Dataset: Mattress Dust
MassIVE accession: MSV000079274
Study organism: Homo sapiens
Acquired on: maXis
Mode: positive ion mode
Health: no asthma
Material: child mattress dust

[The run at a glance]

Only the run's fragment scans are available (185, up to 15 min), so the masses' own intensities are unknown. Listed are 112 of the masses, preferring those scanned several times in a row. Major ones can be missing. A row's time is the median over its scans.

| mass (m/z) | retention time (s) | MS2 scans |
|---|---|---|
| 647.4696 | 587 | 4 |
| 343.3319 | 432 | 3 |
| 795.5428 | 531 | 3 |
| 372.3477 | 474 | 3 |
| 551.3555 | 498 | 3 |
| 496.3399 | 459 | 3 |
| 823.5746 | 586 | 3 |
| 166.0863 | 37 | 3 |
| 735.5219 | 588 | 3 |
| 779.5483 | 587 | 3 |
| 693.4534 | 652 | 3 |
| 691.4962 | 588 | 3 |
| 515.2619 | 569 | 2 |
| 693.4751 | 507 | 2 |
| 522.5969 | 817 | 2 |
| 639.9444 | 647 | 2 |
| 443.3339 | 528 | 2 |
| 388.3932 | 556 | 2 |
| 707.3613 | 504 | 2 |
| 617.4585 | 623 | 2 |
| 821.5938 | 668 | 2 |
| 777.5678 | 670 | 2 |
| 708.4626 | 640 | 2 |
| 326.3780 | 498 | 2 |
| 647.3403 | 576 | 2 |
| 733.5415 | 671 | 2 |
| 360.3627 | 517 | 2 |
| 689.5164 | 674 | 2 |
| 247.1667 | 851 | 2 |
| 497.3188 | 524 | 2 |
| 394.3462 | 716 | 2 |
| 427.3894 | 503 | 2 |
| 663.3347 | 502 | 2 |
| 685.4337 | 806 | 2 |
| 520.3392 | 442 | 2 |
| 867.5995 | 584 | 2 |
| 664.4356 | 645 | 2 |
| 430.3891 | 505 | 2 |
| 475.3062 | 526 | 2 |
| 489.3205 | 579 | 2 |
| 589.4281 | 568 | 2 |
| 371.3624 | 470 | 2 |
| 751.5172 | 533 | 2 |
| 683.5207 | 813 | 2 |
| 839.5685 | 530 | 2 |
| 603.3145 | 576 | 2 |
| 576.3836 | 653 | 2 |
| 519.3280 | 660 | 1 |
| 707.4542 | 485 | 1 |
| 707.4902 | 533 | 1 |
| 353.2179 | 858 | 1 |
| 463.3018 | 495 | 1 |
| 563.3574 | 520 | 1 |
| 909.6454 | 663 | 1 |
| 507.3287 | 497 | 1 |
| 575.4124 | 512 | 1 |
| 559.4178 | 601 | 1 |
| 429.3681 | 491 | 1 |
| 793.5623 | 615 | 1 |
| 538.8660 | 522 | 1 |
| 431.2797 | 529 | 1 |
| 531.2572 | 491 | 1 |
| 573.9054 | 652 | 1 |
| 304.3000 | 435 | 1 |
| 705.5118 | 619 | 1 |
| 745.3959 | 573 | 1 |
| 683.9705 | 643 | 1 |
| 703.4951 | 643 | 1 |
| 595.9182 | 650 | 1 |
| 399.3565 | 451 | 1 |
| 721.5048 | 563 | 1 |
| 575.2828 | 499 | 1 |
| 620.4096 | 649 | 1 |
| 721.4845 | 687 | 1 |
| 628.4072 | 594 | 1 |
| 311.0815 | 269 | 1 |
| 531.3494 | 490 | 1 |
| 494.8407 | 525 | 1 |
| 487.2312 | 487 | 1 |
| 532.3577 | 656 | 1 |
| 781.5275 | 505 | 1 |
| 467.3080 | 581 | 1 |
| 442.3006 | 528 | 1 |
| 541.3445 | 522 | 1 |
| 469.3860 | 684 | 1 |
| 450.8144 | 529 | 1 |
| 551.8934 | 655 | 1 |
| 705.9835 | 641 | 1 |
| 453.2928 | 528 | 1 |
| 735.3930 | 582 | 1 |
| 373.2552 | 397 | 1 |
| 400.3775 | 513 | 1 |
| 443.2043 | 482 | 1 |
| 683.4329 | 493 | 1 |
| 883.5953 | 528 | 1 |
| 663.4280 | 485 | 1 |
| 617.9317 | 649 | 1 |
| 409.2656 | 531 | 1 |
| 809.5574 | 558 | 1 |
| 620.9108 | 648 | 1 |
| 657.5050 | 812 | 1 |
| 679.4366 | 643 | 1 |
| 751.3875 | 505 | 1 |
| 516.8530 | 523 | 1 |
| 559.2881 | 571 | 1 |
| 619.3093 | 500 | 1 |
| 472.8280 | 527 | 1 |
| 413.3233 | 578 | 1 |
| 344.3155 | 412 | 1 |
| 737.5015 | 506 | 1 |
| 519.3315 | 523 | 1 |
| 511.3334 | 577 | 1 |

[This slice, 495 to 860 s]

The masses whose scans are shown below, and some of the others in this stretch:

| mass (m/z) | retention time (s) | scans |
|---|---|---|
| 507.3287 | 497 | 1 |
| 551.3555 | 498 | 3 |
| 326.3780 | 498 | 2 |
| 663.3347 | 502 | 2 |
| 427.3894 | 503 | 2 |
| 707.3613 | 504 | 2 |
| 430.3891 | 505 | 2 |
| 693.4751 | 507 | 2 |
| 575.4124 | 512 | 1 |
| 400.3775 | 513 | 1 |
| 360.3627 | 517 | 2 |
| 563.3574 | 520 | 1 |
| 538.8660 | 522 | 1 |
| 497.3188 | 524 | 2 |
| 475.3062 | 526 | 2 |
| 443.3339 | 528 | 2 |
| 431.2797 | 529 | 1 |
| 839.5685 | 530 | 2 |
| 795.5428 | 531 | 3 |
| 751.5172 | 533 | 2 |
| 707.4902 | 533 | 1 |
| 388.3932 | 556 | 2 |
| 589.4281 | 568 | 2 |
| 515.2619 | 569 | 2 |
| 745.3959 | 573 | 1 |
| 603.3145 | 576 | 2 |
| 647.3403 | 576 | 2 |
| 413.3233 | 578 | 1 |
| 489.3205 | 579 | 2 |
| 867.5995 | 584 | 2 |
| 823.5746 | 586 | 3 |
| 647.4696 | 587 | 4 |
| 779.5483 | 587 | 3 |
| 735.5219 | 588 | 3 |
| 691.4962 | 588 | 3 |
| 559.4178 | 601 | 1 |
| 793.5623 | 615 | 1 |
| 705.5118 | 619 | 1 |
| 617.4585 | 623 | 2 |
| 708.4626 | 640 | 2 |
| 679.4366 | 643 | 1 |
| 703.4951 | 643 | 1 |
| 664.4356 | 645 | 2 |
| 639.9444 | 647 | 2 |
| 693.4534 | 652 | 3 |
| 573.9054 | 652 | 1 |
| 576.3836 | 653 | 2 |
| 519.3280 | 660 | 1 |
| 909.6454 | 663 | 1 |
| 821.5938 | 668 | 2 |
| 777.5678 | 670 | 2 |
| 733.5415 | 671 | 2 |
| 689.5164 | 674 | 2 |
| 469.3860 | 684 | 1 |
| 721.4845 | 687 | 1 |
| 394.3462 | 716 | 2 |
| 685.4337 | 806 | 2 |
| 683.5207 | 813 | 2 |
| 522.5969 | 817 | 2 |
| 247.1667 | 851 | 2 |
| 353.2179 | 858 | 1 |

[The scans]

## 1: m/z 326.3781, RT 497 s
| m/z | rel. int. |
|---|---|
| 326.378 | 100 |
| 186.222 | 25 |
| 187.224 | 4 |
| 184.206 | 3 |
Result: Didecyl-dimethylammonium, CCCCCCCCCC[N+](C)(C)CCCCCCCCCC or a close isomer (C22H48N, [M]+).
Annotated peaks:
  184.206 = C12H26N+
  186.222 = C12H28N+
  326.378 = C22H48N+ (precursor)

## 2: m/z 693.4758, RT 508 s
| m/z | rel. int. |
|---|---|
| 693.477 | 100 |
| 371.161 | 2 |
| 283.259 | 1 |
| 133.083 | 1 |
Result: The ion is C34H70NaO12+. Another ion of the same compound would help confirm this.

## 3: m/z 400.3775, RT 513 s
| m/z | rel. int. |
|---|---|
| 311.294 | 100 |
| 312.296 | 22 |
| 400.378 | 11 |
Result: Tentatively 2-hydroxyethyl-dimethyl-(2-octadecanoyloxyethyl)azanium, CCCCCCCCCCCCCCCCCC(=O)OCC[N+](C)(C)CCO or a related isomer (C24H50NO3, [M]+).
Annotated peaks:
  311.294 = C20H39O2+ (C4H11NO lost)
  400.378 = C24H50NO3+ (precursor)

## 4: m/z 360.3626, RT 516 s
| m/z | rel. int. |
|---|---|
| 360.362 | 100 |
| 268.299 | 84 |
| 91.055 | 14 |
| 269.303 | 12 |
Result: [M]+ of C25H46N; probably Cetalkonium, CCCCCCCCCCCCCCCC[N+](C)(C)Cc1ccccc1 or a near isomer.
Annotated peaks:
  91.055 = C7H7+
  268.299 = C18H38N+ (C7H8 lost)
  360.362 = C25H46N+ (precursor)

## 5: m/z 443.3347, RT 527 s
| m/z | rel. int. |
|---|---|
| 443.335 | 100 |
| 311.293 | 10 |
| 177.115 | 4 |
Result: Likely formula C23H48O6 ([M+Na]+, ion C23H48NaO6+). Another ion of the same compound would help confirm this.
Annotated peaks:
  311.293 = C20H39O2+
  443.335 = C23H48NaO6+ (precursor)

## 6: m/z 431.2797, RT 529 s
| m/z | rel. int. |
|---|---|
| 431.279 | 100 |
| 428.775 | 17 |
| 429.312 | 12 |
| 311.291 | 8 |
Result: The ion is C26H39O5+. A better scan would help confirm this.

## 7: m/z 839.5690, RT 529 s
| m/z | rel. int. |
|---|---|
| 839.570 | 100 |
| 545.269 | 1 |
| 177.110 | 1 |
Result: Ion formula probably C41H84NaO15+. A better scan would help confirm this.

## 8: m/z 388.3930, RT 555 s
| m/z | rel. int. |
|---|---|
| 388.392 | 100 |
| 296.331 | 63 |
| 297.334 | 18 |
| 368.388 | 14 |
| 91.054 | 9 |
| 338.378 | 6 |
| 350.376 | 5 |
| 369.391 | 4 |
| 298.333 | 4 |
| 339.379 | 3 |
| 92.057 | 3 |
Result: N-Benzyldimethylstearyl ammonium, CCCCCCCCCCCCCCCCCC[N+](C)(C)Cc1ccccc1 or a close isomer (C27H50N, [M]+).
Annotated peaks:
  91.054 = C7H7+
  296.331 = C20H42N+ (C7H8 lost)
  338.378 = C23H48N+ (C4H2 lost)
  350.376 = C24H48N+ (C3H2 lost)
  388.392 = C27H50N+ (precursor)

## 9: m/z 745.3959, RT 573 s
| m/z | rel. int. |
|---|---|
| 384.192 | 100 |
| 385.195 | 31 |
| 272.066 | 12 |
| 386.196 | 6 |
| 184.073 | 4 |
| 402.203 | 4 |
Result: The ion is C48H54N2NaO4+.
Annotated peaks:
  272.066 = C16H11NNaO2+

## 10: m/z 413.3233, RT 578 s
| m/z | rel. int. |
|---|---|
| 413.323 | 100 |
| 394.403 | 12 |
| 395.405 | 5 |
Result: The ion is C22H46NaO5+. Another ion of the same compound would help confirm this.

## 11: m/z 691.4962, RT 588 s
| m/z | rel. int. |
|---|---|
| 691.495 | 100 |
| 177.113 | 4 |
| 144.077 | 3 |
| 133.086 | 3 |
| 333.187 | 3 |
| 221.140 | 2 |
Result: Likely formula C35H72O11 ([M+Na]+, ion C35H72NaO11+).
Chance of each structure for C35H72O11 [M+Na]+:
  45% CCCCCCCCCCCCCCCOCCOCCOCCOCCOCCOCCOCCOCCOCCOCCO
  9% CCCCCCCCCCCCCOCCOCCOCCOCCOCCOCCOCCOCCOCCOCCOCC
  5% CCCCCCCCCCCCOCC(C)OCC(C)OCC(C)OCCOCCOCCOCCOCCOCCOCCO
  41% something else
Annotated peaks:
  133.086 = C6H13O3+
  177.113 = C8H17O4+
  221.140 = C10H21O5+
  691.495 = C35H72NaO11+ (precursor)

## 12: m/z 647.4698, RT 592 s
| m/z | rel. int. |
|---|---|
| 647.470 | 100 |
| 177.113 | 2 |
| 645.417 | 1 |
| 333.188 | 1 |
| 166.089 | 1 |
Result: Likely formula C33H68O10 ([M+Na]+, ion C33H68NaO10+). A better scan would help confirm this.
Chance of each structure for C33H68O10 [M+Na]+:
  17% CCCCCCCCCCCCCCCOCCOCCOCCOCCOCCOCCOCCOCCOCCO
  7% CCCCCCCCCCCCOCC(C)OCC(C)OCC(C)OCCOCCOCCOCCOCCOCCO
  6% CCCCCCCCCCCCCOCCOCCOCCOCCOCCOCCOCCOCCOCCOCC
  70% something else
Annotated peaks:
  177.113 = C8H17O4+
  647.470 = C33H68NaO10+ (precursor)

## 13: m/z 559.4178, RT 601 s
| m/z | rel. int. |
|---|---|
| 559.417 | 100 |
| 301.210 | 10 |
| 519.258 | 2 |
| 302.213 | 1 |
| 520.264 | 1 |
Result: Ion formula probably C29H60NaO8+. Class: Organooxygen compounds. A better scan would help confirm this.
Chance of each structure for C29H60O8 [M+Na]+:
  23% CCCCCCCCCCCCCOCCOCCOCCOCCOCCOCCOCCOCC
  9% CCCCCCCCCCCCCCCOCCOCCOCCOCCOCCOCCOCCO
  68% something else

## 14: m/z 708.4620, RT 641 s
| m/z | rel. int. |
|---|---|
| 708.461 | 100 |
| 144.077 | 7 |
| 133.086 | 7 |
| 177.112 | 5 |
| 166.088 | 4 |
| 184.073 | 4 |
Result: The ion is best explained as C39H67NO8P+.
Annotated peaks:
  166.088 = C9H12NO2+
  184.073 = C5H15NO4P+
  708.461 = C39H67NO8P+ (precursor)

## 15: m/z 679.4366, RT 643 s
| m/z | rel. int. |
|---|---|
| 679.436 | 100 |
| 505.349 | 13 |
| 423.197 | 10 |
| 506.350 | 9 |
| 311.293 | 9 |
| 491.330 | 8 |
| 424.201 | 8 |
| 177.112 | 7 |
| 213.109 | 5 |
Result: Ion formula probably C36H64NaO10+.
Annotated peaks:
  213.109 = C9H18NaO4+
  311.293 = C20H39O2+
  423.197 = C20H32NaO8+
  491.330 = C27H48NaO6+
  679.436 = C36H64NaO10+ (precursor)

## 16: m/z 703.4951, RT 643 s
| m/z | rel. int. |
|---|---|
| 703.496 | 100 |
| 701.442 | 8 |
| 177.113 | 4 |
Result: Ion formula probably C36H72NaO11+. Another ion of the same compound would help confirm this.

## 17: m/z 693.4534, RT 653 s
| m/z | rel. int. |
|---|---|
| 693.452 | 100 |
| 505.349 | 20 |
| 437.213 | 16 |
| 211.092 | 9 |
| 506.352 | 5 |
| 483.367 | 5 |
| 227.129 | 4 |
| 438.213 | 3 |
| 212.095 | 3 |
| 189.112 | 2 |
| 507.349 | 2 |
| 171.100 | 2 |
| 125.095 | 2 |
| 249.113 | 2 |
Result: Ion formula probably C37H66NaO10+.
Annotated peaks:
  189.112 = C9H17O4+
  211.092 = C9H16NaO4+
  227.129 = C12H19O4+
  249.113 = C14H17O4+
  437.213 = C21H34NaO8+
  507.349 = C26H51O9+
  693.452 = C37H66NaO10+ (precursor)

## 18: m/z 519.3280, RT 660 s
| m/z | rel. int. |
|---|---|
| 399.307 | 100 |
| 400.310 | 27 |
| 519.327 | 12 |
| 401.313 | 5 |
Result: Likely formula C28H48O7 ([M+Na]+, ion C28H48NaO7+).
Chance of each structure for C28H48O7 [M+Na]+:
  12% CCCCCCCCCCCCCOCCOCCOCCOCCOC(=O)c1ccccc1O (in silico)
  88% something else

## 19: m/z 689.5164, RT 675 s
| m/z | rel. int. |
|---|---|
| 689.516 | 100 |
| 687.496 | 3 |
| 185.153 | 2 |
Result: Ion formula probably C38H74O8P+. A better scan would help confirm this.

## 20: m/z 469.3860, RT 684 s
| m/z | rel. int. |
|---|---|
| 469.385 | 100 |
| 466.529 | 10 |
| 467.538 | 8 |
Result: The ion is C26H54NaO5+. Another ion of the same compound would help confirm this.

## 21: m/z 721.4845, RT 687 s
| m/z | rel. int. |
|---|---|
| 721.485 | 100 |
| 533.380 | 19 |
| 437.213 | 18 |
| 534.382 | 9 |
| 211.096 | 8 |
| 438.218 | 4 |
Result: Ion formula probably C39H70NaO10+.
Annotated peaks:
  437.213 = C21H34NaO8+
  721.485 = C39H70NaO10+ (precursor)

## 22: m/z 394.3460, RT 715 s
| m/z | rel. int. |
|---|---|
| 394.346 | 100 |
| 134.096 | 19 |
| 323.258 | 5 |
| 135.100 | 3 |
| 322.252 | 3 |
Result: [M+H]+ of C28H43N, probably DODPA, CC(C)(C)CC(C)(C)c1ccc(Nc2ccc(C(C)(C)CC(C)(C)C)cc2)cc1.
Chance of each structure for C28H43N [M+H]+:
  71% DODPA, CC(C)(C)CC(C)(C)c1ccc(Nc2ccc(C(C)(C)CC(C)(C)C)cc2)cc1
  12% CCCCCC(C)(C)c1ccc(Nc2ccc(C(C)(C)CCCCC)cc2)cc1
  4% CCC(C)(C)C(C)(C)c1ccc(Nc2ccc(C(C)(C)C(C)(C)CC)cc2)cc1
  13% something else
Annotated peaks:
  134.096 = C9H12N+
  322.252 = C23H32N+ (C5H12 lost)
  394.346 = C28H44N+ (precursor)

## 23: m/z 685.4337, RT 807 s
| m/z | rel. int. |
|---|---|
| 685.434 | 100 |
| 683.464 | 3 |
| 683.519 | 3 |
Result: The ion is C42H63NaO4P+. Another ion of the same compound would help confirm this.

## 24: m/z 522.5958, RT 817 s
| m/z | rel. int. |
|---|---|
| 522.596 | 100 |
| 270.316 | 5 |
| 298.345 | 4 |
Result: The ion is C36H76N+.
Annotated peaks:
  270.316 = C18H40N+
  298.345 = C20H44N+
  522.596 = C36H76N+ (precursor)

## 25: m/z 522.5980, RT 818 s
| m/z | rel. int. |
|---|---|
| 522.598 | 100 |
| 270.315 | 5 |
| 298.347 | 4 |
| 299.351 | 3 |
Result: The ion is C36H76N+.
Annotated peaks:
  270.315 = C18H40N+
  298.347 = C20H44N+
  522.598 = C36H76N+ (precursor)

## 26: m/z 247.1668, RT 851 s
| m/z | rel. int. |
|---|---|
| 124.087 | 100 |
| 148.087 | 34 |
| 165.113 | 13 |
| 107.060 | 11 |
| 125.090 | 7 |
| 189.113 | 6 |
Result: Ion formula probably C12H19N6+.
Annotated peaks:
  107.060 = C6H7N2+
  124.087 = C6H10N3+
  148.087 = C8H10N3+ (C4H9N3 lost)
  165.113 = C8H13N4+ (C4H6N2 lost)
  189.113 = C10H13N4+ (C2H6N2 lost)

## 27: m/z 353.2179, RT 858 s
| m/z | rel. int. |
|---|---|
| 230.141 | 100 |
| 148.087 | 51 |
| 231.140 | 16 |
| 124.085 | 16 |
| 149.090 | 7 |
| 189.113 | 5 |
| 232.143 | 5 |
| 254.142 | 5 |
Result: Formula candidates: C17H29N4O4+, score 0.18.

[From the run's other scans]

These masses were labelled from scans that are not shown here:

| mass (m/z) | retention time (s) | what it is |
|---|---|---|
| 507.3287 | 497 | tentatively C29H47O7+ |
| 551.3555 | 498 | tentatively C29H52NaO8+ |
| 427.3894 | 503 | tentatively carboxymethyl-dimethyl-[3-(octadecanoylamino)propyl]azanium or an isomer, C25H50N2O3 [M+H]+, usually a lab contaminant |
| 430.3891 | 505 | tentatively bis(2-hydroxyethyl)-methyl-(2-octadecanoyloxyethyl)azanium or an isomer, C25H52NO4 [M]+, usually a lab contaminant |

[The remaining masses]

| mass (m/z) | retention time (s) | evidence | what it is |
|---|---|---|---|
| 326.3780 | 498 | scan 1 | Didecyl-dimethylammonium or an isomer, C22H48N [M]+, usually a lab contaminant |
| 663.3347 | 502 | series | likely a PEG-type polymer or detergent, one of a series 44.026 Da apart in neutral mass |
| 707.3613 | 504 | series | likely a PEG-type polymer or detergent, one of a series 44.026 Da apart in neutral mass |
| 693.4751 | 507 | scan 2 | probably C34H70NaO12+ |
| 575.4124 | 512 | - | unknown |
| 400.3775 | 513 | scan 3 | tentatively 2-hydroxyethyl-dimethyl-(2-octadecanoyloxyethyl)azanium or an isomer, C24H50NO3 [M]+, usually a lab contaminant |
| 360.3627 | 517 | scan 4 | likely Cetalkonium or an isomer, C25H46N [M]+, usually a lab contaminant |
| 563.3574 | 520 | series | likely a PEG-type polymer or detergent, one of a series 44.026 Da apart in neutral mass |
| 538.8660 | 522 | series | likely a PEG-type polymer or detergent, one of a series 44.026 Da apart in neutral mass |
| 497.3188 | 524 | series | likely a PEG-type polymer or detergent, one of a series 44.026 Da apart in neutral mass |
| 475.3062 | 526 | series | likely a PEG-type polymer or detergent, one of a series 44.026 Da apart in neutral mass |
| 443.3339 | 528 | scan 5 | probably C23H48O6 [M+Na]+ |
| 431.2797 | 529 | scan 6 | probably C26H39O5+, in a PEG-type series, so probably a contaminant |
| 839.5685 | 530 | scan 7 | tentatively C41H84NaO15+ |
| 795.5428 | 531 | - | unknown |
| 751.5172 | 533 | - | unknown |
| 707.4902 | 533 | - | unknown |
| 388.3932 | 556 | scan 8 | N-Benzyldimethylstearyl ammonium or an isomer, C27H50N [M]+, usually a lab contaminant |
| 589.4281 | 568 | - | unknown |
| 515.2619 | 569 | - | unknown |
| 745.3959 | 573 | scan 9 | C48H54N2NaO4+ |
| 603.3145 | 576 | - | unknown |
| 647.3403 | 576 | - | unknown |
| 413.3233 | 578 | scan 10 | probably C22H46NaO5+ |
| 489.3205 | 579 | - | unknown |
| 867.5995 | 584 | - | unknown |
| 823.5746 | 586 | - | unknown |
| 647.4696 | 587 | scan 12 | probably C33H68O10 [M+Na]+ |
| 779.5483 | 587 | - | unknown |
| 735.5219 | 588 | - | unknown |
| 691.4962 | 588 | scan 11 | probably C35H72O11 [M+Na]+ |
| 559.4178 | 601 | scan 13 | tentatively C29H60NaO8+ |
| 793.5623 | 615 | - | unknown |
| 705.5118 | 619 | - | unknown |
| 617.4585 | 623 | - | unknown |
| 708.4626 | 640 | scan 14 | C39H67NO8P+, in a PEG-type series, so probably a contaminant |
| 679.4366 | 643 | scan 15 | tentatively C36H64NaO10+ |
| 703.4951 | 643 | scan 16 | tentatively C36H72NaO11+ |
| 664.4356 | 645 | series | likely a PEG-type polymer or detergent, one of a series 44.026 Da apart in neutral mass |
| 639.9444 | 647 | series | likely a PEG-type polymer or detergent, one of a series 44.026 Da apart in neutral mass |
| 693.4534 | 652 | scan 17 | tentatively C37H66NaO10+ |
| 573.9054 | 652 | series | likely a PEG-type polymer or detergent, one of a series 44.026 Da apart in neutral mass |
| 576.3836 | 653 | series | likely a PEG-type polymer or detergent, one of a series 44.026 Da apart in neutral mass |
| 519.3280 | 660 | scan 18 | probably C28H48O7 [M+Na]+ |
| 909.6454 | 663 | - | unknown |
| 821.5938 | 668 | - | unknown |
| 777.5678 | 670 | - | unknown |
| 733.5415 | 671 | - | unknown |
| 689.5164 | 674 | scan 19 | tentatively C38H74O8P+ |
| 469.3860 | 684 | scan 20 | probably C26H54NaO5+ |
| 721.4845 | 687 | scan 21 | tentatively C39H70NaO10+ |
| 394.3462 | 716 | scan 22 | likely DODPA, C28H43N [M+H]+, usually a lab contaminant |
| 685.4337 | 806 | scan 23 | probably C42H63NaO4P+ |
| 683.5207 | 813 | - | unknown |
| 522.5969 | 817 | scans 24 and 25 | C36H76N+ |
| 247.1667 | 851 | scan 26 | tentatively C12H19N6+ |
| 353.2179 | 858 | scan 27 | unknown |